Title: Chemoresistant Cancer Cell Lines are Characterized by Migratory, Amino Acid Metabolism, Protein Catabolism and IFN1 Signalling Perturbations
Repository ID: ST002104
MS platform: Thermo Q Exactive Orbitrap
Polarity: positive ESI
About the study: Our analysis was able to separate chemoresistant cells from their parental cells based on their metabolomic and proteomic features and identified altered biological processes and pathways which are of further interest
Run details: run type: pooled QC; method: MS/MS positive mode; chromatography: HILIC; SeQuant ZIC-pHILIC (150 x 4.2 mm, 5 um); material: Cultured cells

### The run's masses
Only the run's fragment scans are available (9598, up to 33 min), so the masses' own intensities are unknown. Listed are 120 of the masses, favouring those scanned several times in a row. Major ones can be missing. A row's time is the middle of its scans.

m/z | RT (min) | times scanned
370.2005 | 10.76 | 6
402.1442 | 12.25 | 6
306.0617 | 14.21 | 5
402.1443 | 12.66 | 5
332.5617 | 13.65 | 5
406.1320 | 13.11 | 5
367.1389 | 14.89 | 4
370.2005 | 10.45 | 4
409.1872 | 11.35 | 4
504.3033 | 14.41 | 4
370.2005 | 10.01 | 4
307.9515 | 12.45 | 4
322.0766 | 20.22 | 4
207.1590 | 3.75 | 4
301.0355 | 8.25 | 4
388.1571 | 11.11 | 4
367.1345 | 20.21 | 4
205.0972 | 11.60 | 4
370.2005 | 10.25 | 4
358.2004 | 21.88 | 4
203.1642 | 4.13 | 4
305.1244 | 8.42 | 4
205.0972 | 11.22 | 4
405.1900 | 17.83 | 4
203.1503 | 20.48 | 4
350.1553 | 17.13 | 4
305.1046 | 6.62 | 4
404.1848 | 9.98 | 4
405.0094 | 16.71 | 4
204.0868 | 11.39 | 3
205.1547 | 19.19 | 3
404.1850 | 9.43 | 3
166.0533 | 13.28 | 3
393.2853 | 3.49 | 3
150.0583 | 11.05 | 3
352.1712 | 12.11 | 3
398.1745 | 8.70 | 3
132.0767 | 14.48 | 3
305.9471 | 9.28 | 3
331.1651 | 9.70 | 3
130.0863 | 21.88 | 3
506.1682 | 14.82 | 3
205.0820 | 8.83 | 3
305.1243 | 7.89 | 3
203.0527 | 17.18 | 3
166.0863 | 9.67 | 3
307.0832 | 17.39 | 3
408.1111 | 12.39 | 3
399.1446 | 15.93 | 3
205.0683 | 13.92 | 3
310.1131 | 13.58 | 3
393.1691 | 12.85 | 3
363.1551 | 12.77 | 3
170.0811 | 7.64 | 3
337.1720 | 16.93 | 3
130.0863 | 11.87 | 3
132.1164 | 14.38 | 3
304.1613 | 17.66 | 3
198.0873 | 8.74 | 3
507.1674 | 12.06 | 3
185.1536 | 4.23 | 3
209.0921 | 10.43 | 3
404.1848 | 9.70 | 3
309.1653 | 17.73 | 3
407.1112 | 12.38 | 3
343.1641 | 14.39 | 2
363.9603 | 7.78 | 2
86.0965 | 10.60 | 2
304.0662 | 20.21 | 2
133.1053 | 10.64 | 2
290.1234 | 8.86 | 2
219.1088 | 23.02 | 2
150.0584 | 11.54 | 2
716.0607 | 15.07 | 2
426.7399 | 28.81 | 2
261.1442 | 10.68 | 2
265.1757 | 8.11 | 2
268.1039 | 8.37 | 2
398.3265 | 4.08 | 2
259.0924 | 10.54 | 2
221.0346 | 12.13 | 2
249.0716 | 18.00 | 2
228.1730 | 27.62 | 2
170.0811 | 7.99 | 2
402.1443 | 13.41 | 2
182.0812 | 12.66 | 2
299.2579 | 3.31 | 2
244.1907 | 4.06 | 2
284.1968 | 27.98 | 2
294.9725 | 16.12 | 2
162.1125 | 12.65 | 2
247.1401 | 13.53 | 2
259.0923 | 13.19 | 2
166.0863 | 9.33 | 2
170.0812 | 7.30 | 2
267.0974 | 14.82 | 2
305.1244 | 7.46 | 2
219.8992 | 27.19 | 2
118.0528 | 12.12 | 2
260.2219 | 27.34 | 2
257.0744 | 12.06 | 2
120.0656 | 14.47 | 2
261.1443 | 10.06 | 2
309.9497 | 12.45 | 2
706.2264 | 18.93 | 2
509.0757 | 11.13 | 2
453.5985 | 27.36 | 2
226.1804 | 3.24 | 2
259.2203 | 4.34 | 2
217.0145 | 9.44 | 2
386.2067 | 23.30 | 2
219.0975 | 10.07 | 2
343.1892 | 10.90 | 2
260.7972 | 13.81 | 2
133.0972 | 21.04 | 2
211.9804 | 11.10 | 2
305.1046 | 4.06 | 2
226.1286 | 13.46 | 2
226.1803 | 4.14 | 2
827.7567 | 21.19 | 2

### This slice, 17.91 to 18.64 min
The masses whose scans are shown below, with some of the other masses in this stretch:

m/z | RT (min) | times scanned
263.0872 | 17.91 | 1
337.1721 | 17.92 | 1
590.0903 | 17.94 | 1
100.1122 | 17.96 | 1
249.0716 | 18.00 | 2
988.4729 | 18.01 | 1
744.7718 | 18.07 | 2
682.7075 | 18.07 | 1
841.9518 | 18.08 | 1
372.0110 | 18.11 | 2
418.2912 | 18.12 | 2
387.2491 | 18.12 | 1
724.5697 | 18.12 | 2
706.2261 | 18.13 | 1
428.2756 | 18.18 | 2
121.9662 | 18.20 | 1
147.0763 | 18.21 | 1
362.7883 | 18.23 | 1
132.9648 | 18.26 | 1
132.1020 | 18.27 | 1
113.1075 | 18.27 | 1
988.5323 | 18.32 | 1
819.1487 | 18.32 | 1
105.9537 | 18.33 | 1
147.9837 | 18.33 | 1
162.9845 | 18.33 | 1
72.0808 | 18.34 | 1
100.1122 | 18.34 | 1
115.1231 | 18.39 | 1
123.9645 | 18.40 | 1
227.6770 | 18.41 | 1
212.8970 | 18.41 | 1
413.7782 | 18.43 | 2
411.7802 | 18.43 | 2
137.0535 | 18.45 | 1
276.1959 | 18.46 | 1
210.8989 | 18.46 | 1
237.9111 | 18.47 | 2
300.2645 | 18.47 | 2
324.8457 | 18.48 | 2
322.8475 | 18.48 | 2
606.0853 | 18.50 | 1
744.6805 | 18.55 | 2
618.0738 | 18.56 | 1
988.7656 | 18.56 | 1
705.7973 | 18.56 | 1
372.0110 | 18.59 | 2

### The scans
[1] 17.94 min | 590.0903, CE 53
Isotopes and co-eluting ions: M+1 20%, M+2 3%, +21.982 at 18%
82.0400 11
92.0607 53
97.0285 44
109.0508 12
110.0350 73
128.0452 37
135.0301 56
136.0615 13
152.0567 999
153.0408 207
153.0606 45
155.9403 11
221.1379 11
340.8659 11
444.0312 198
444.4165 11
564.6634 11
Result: Tentative: GDP-L-fucose (C16H25N5O15P2, [M+H]+), CC1OC(OP(=O)(O)OP(=O)(O)OCC2OC(n3cnc4c(=O)[nH]c(N)nc43)C(O)C2O)C(O)C(O)C1O, or a close isomer. Compound class: Nucleosides, nucleotides, and analogues > Purine nucleotides.
Annotated peaks:
m/z 97.0285 C5H5O2+
m/z 110.0350 C4H4N3O+
m/z 135.0301 C5H3N4O+
m/z 152.0567 C5H6N5O+
m/z 153.0408 C5H5N4O2+

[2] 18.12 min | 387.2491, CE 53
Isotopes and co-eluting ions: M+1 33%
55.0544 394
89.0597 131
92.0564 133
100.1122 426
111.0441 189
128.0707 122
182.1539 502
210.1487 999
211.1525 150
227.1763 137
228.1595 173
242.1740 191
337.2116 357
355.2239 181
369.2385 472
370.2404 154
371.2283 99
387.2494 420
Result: Ion C19H35N2O6+, likely [M+H]+ of C19H34N2O6; structure open.
Annotated peaks:
m/z 55.0544 C4H7+
m/z 89.0597 C4H9O2+
m/z 100.1122 C6H14N+
m/z 111.0441 C6H7O2+
m/z 128.0707 C6H10NO2+
m/z 182.1539 C11H20NO+
m/z 210.1487 C12H20NO2+
m/z 227.1763 C12H23N2O2+
m/z 228.1595 C12H22NO3+
m/z 337.2116 C18H29N2O4+
m/z 355.2239 C18H31N2O5+ (loss of CH4O)
m/z 369.2385 C19H33N2O5+ (loss of H2O)
m/z 387.2494 C19H35N2O6+ (precursor)

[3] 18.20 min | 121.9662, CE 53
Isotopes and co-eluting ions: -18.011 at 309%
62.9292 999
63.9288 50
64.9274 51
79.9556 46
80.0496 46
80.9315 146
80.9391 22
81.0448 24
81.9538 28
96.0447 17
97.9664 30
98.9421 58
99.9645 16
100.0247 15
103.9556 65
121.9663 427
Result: Likely inorganic or metal-containing ion.

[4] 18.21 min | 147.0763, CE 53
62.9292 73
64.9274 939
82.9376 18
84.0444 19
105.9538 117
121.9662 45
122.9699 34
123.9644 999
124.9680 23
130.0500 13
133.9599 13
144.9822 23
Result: Ion formula probably C5H11N2O3+. This spectrum alone may not be enough to confirm it. Some main peaks are unassigned, so the spectrum may be mixed. The spectrum may be mixed.

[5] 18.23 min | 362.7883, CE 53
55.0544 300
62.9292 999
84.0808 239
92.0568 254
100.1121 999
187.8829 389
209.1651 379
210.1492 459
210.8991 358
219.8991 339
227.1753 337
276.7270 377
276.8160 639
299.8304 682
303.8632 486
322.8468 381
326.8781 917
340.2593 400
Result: Fragments with one fitting formula: 100.1121 C6H14N+, 84.0808 C5H10N+, 55.0544 C4H7+. Possible markers: 84.0808 (lysine or pipecolate immonium). The spectrum may be mixed.

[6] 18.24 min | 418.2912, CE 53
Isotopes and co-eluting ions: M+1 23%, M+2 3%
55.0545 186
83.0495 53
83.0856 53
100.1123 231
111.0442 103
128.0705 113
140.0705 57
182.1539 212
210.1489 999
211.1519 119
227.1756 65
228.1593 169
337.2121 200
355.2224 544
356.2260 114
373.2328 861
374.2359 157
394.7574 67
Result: Tentative formulas, best first: C20H40N3O6+ 0.69. Top candidate: [M+H]+ of C20H39N3O6. Under C20H40N3O6+: peaks explained: 373.2328 C18H33N2O6+, 355.2224 C18H31N2O5+, 337.2121 C18H29N2O4+, 228.1593 C12H22NO3+, 227.1756 C12H23N2O2+, 210.1489 C12H20NO2+, 182.1539 C11H20NO+, 140.0705 C7H10NO2+, 128.0705 C6H10NO2+, 111.0442 C6H7O2+, 100.1123 C6H14N+, 83.0856 C6H11+, 83.0495 C5H7O+, 55.0545 C4H7+. Precursor loses C2H7N to 373.2328.

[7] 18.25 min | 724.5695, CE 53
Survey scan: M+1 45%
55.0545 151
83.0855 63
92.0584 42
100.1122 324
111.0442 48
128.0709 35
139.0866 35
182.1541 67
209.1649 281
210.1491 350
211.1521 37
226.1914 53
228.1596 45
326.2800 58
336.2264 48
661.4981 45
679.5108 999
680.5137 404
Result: Precursor loses C2H7N to 679.5108. Fragments with one fitting formula: 100.1122 C6H14N+, 83.0855 C6H11+, 55.0545 C4H7+.

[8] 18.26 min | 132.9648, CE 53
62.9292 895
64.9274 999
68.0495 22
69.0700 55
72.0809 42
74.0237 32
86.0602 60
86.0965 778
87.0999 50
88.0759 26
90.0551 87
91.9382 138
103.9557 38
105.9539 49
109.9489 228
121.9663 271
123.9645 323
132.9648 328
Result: No confident match or formula.

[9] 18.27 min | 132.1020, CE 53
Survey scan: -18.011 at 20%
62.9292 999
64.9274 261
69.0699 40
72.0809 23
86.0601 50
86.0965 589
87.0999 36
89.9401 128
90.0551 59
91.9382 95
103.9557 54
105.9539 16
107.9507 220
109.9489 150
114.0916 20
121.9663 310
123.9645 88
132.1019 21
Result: Ion C6H14NO2+, likely [M+H]+ of C6H13NO2; structure open. Some main peaks are unassigned, so the spectrum may be mixed.

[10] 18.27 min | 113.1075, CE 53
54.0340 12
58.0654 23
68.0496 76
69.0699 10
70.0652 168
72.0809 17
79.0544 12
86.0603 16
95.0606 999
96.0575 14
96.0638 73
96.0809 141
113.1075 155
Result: Ion formula probably C6H13N2+. Another ion of the same compound would help confirm this. Some main peaks are unassigned, so the spectrum may be mixed.

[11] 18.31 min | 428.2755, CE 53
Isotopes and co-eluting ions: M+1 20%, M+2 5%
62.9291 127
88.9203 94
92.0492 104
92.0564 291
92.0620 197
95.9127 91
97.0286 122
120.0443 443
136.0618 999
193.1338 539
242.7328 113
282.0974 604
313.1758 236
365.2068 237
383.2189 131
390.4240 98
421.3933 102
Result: Precursor loses C2H7N to 383.2189. Fragments with one fitting formula: 136.0618 C5H6N5+, 97.0286 C5H5O2+, 92.0492 C6H6N+. Possible markers: 136.0618 (protonated adenine).

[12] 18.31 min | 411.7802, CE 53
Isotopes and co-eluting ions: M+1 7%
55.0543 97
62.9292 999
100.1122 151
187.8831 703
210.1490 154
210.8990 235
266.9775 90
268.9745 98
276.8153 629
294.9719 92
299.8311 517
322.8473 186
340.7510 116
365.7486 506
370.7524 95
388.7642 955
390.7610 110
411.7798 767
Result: Likely inorganic or metal-containing ion.

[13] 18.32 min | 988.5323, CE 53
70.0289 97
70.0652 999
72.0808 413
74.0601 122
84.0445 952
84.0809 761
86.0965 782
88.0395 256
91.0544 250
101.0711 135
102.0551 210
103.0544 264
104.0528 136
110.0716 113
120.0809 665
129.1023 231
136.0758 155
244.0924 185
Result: Fragments with one fitting formula: 136.0758 C8H10NO+, 129.1023 C6H13N2O+, 120.0809 C8H10N+, 110.0716 C5H8N3+, 103.0544 C8H7+, 102.0551 C4H8NO2+, 101.0711 C4H9N2O+, 91.0544 C7H7+, 88.0395 C3H6NO2+, 86.0965 C5H12N+, 84.0809 C5H10N+, 84.0445 C4H6NO+, 74.0601 C3H8NO+, 72.0808 C4H10N+, 70.0652 C4H8N+, 70.0289 C3H4NO+. Possible markers: 136.0758 (tyrosine immonium), 120.0809 (phenylalanine immonium), 91.0544 (benzyl or tropylium). The spectrum may be mixed.

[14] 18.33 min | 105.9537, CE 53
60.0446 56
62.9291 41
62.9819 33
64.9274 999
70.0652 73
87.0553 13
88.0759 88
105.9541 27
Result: No annotation.

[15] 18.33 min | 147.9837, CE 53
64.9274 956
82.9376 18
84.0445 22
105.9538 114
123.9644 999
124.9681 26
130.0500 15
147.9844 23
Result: Likely inorganic or metal-containing ion.

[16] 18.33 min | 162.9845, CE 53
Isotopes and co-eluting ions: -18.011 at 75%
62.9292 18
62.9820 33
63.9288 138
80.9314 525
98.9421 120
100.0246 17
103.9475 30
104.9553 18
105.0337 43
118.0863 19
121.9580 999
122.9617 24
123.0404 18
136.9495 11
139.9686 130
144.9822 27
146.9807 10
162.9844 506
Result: Likely inorganic or metal-containing ion.

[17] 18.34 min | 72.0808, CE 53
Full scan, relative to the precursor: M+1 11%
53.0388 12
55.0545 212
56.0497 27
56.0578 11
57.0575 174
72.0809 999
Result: Ion C4H10N+, likely [M+H]+ of C4H9N; structure open.
Annotated peaks:
m/z 55.0545 C4H7+ (loss of NH3)
m/z 56.0497 C3H6N+ (loss of CH4)
m/z 72.0809 C4H10N+ (precursor)

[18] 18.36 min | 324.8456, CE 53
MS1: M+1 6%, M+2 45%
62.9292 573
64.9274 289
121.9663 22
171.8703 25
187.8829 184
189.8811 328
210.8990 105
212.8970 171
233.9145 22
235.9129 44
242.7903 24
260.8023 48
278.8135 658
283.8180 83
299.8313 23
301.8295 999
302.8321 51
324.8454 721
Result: Likely inorganic or metal-containing ion.

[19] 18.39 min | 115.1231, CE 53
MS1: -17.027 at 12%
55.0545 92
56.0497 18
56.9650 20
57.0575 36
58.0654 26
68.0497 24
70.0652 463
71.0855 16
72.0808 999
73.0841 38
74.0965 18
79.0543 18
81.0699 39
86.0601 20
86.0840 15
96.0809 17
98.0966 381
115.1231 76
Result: Level 3: related to the [M+H]+ ion of N-Methylputrescine, CNCCCCN, with +C (+12.0000 Da). Likely C6H14N2, observed as [M+H]+. The formula is firmer than the structure.
Annotated peaks:
m/z 55.0545 C4H7+ (loss of C2H8N2)
m/z 56.0497 C3H6N+ (loss of C3H9N)
m/z 58.0654 C3H8N+ (loss of C3H7N)
m/z 70.0652 C4H8N+ (loss of C2H7N)
m/z 72.0808 C4H10N+ (loss of C2H5N)
m/z 98.0966 C6H12N+ (loss of NH3)
m/z 115.1231 C6H15N2+ (precursor)

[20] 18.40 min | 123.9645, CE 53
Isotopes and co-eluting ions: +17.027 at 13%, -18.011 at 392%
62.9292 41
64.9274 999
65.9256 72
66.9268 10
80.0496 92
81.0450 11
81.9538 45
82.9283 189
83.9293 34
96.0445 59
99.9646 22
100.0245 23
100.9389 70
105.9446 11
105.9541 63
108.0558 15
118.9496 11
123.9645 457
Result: Likely inorganic or metal-containing ion.

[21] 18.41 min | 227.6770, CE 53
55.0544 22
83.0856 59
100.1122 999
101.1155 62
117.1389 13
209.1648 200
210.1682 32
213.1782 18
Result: Unknown. The spectrum may be mixed.

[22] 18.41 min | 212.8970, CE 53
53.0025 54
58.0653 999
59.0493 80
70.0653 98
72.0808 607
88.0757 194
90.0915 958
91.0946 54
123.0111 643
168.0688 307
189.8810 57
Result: No confident match or formula. The spectrum may be mixed.

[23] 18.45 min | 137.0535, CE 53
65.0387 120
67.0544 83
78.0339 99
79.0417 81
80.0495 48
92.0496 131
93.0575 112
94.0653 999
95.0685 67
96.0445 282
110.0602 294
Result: Not annotated. The spectrum may be mixed.

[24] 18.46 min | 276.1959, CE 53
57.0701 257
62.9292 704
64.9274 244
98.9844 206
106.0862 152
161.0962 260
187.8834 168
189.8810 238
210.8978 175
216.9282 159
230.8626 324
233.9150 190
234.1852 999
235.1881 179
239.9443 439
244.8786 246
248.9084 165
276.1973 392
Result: Ion C17H26NO2+, likely [M+H]+ of C17H25NO2; structure open. Some main peaks are unassigned, so the spectrum may be mixed. The spectrum may be mixed.

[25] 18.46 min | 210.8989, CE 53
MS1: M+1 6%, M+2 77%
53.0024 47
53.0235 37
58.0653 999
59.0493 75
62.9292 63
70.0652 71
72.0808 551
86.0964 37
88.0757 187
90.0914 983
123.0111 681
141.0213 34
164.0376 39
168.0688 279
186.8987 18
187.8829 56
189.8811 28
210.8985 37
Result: Unknown.

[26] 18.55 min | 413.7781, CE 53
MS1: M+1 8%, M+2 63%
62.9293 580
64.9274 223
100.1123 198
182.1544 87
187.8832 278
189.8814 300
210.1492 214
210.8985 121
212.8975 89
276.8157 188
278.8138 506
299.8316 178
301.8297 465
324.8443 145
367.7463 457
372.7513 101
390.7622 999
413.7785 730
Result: Likely inorganic or metal-containing ion.

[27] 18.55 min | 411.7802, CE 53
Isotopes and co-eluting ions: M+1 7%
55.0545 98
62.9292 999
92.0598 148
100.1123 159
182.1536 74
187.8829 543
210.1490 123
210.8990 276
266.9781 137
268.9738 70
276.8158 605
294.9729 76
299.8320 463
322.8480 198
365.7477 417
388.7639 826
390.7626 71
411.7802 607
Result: Likely inorganic or metal-containing ion.

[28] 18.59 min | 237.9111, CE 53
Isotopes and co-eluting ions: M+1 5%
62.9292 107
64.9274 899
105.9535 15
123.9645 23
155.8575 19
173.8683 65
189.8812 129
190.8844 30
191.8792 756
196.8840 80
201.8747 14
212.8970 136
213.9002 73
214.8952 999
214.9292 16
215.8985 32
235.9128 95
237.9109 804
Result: Likely inorganic or metal-containing ion.

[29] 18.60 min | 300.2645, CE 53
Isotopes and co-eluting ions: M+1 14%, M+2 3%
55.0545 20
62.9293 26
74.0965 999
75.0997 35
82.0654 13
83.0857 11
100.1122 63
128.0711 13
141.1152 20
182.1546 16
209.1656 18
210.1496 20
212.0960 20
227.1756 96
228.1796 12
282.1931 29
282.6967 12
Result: Tentative formulas, best first: C16H34N3O2+ 0.79. Top candidate: [M+H]+ of C16H33N3O2. Under C16H34N3O2+: fragments: 227.1756 C12H23N2O2+, 100.1122 C6H14N+, 74.0965 C4H12N+.

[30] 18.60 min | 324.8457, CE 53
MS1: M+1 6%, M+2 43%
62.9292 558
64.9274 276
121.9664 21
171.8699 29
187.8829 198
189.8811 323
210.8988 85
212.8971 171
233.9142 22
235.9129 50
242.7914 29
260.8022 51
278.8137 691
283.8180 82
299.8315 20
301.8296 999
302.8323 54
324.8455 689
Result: Likely inorganic or metal-containing ion.

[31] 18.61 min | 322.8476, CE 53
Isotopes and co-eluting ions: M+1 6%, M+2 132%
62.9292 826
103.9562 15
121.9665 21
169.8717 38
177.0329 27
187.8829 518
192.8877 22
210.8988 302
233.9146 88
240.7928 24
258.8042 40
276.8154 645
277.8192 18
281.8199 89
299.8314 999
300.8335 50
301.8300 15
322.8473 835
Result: Likely inorganic or metal-containing ion.

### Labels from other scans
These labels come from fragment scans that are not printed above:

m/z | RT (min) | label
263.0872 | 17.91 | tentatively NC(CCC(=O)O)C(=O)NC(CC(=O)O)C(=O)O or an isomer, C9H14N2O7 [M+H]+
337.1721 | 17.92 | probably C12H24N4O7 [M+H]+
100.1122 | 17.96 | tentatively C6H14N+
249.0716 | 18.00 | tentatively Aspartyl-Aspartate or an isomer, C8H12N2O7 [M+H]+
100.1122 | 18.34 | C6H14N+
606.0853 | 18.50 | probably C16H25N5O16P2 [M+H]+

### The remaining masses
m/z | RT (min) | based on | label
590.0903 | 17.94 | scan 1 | tentatively GDP-L-fucose or an isomer, C16H25N5O15P2 [M+H]+
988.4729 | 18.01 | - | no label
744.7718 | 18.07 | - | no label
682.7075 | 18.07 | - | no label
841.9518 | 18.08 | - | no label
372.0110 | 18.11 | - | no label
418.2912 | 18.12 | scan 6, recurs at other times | no label (perhaps background, or a peak's tail)
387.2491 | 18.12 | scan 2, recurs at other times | probably C19H34N2O6 [M+H]+ (perhaps background, or a peak's tail)
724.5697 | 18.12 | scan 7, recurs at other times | no label (perhaps background, or a peak's tail)
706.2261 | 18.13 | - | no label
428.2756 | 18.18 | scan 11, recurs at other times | no label (perhaps background, or a peak's tail)
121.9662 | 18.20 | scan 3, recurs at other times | probably an inorganic or metal-containing ion (perhaps background, or a peak's tail)
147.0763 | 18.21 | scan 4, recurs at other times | tentatively C5H11N2O3+ (the spectrum may be mixed) (perhaps background, or a peak's tail)
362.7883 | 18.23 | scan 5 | no label
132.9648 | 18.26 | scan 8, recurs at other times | no label (perhaps background, or a peak's tail)
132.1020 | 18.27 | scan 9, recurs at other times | probably C6H13NO2 [M+H]+ (the spectrum may be mixed) (perhaps background, or a peak's tail)
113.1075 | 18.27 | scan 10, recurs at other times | tentatively C6H13N2+ (the spectrum may be mixed) (perhaps background, or a peak's tail)
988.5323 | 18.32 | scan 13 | no label
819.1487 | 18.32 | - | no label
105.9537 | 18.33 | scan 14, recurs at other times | no label (perhaps background, or a peak's tail)
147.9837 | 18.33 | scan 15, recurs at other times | probably an inorganic or metal-containing ion (perhaps background, or a peak's tail)
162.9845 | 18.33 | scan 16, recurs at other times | probably an inorganic or metal-containing ion (perhaps background, or a peak's tail)
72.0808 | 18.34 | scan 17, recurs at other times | probably C4H9N [M+H]+ (perhaps background, or a peak's tail)
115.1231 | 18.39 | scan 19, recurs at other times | probably C6H14N2 [M+H]+ (perhaps background, or a peak's tail)
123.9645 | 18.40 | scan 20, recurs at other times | probably an inorganic or metal-containing ion (perhaps background, or a peak's tail)
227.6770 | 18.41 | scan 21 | no label
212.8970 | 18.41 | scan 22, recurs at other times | no label (perhaps background, or a peak's tail)
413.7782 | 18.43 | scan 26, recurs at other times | probably an inorganic or metal-containing ion (perhaps background, or a peak's tail)
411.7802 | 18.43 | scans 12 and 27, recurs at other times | probably an inorganic or metal-containing ion (perhaps background, or a peak's tail)
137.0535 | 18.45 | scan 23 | no label
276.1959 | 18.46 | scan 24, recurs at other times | probably C17H25NO2 [M+H]+ (the spectrum may be mixed) (perhaps background, or a peak's tail)
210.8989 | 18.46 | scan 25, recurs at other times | no label (perhaps background, or a peak's tail)
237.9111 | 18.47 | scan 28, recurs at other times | probably an inorganic or metal-containing ion (perhaps background, or a peak's tail)
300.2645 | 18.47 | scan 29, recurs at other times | no label (perhaps background, or a peak's tail)
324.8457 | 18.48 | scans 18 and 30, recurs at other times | probably an inorganic or metal-containing ion (perhaps background, or a peak's tail)
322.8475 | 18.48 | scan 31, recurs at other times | probably an inorganic or metal-containing ion (perhaps background, or a peak's tail)
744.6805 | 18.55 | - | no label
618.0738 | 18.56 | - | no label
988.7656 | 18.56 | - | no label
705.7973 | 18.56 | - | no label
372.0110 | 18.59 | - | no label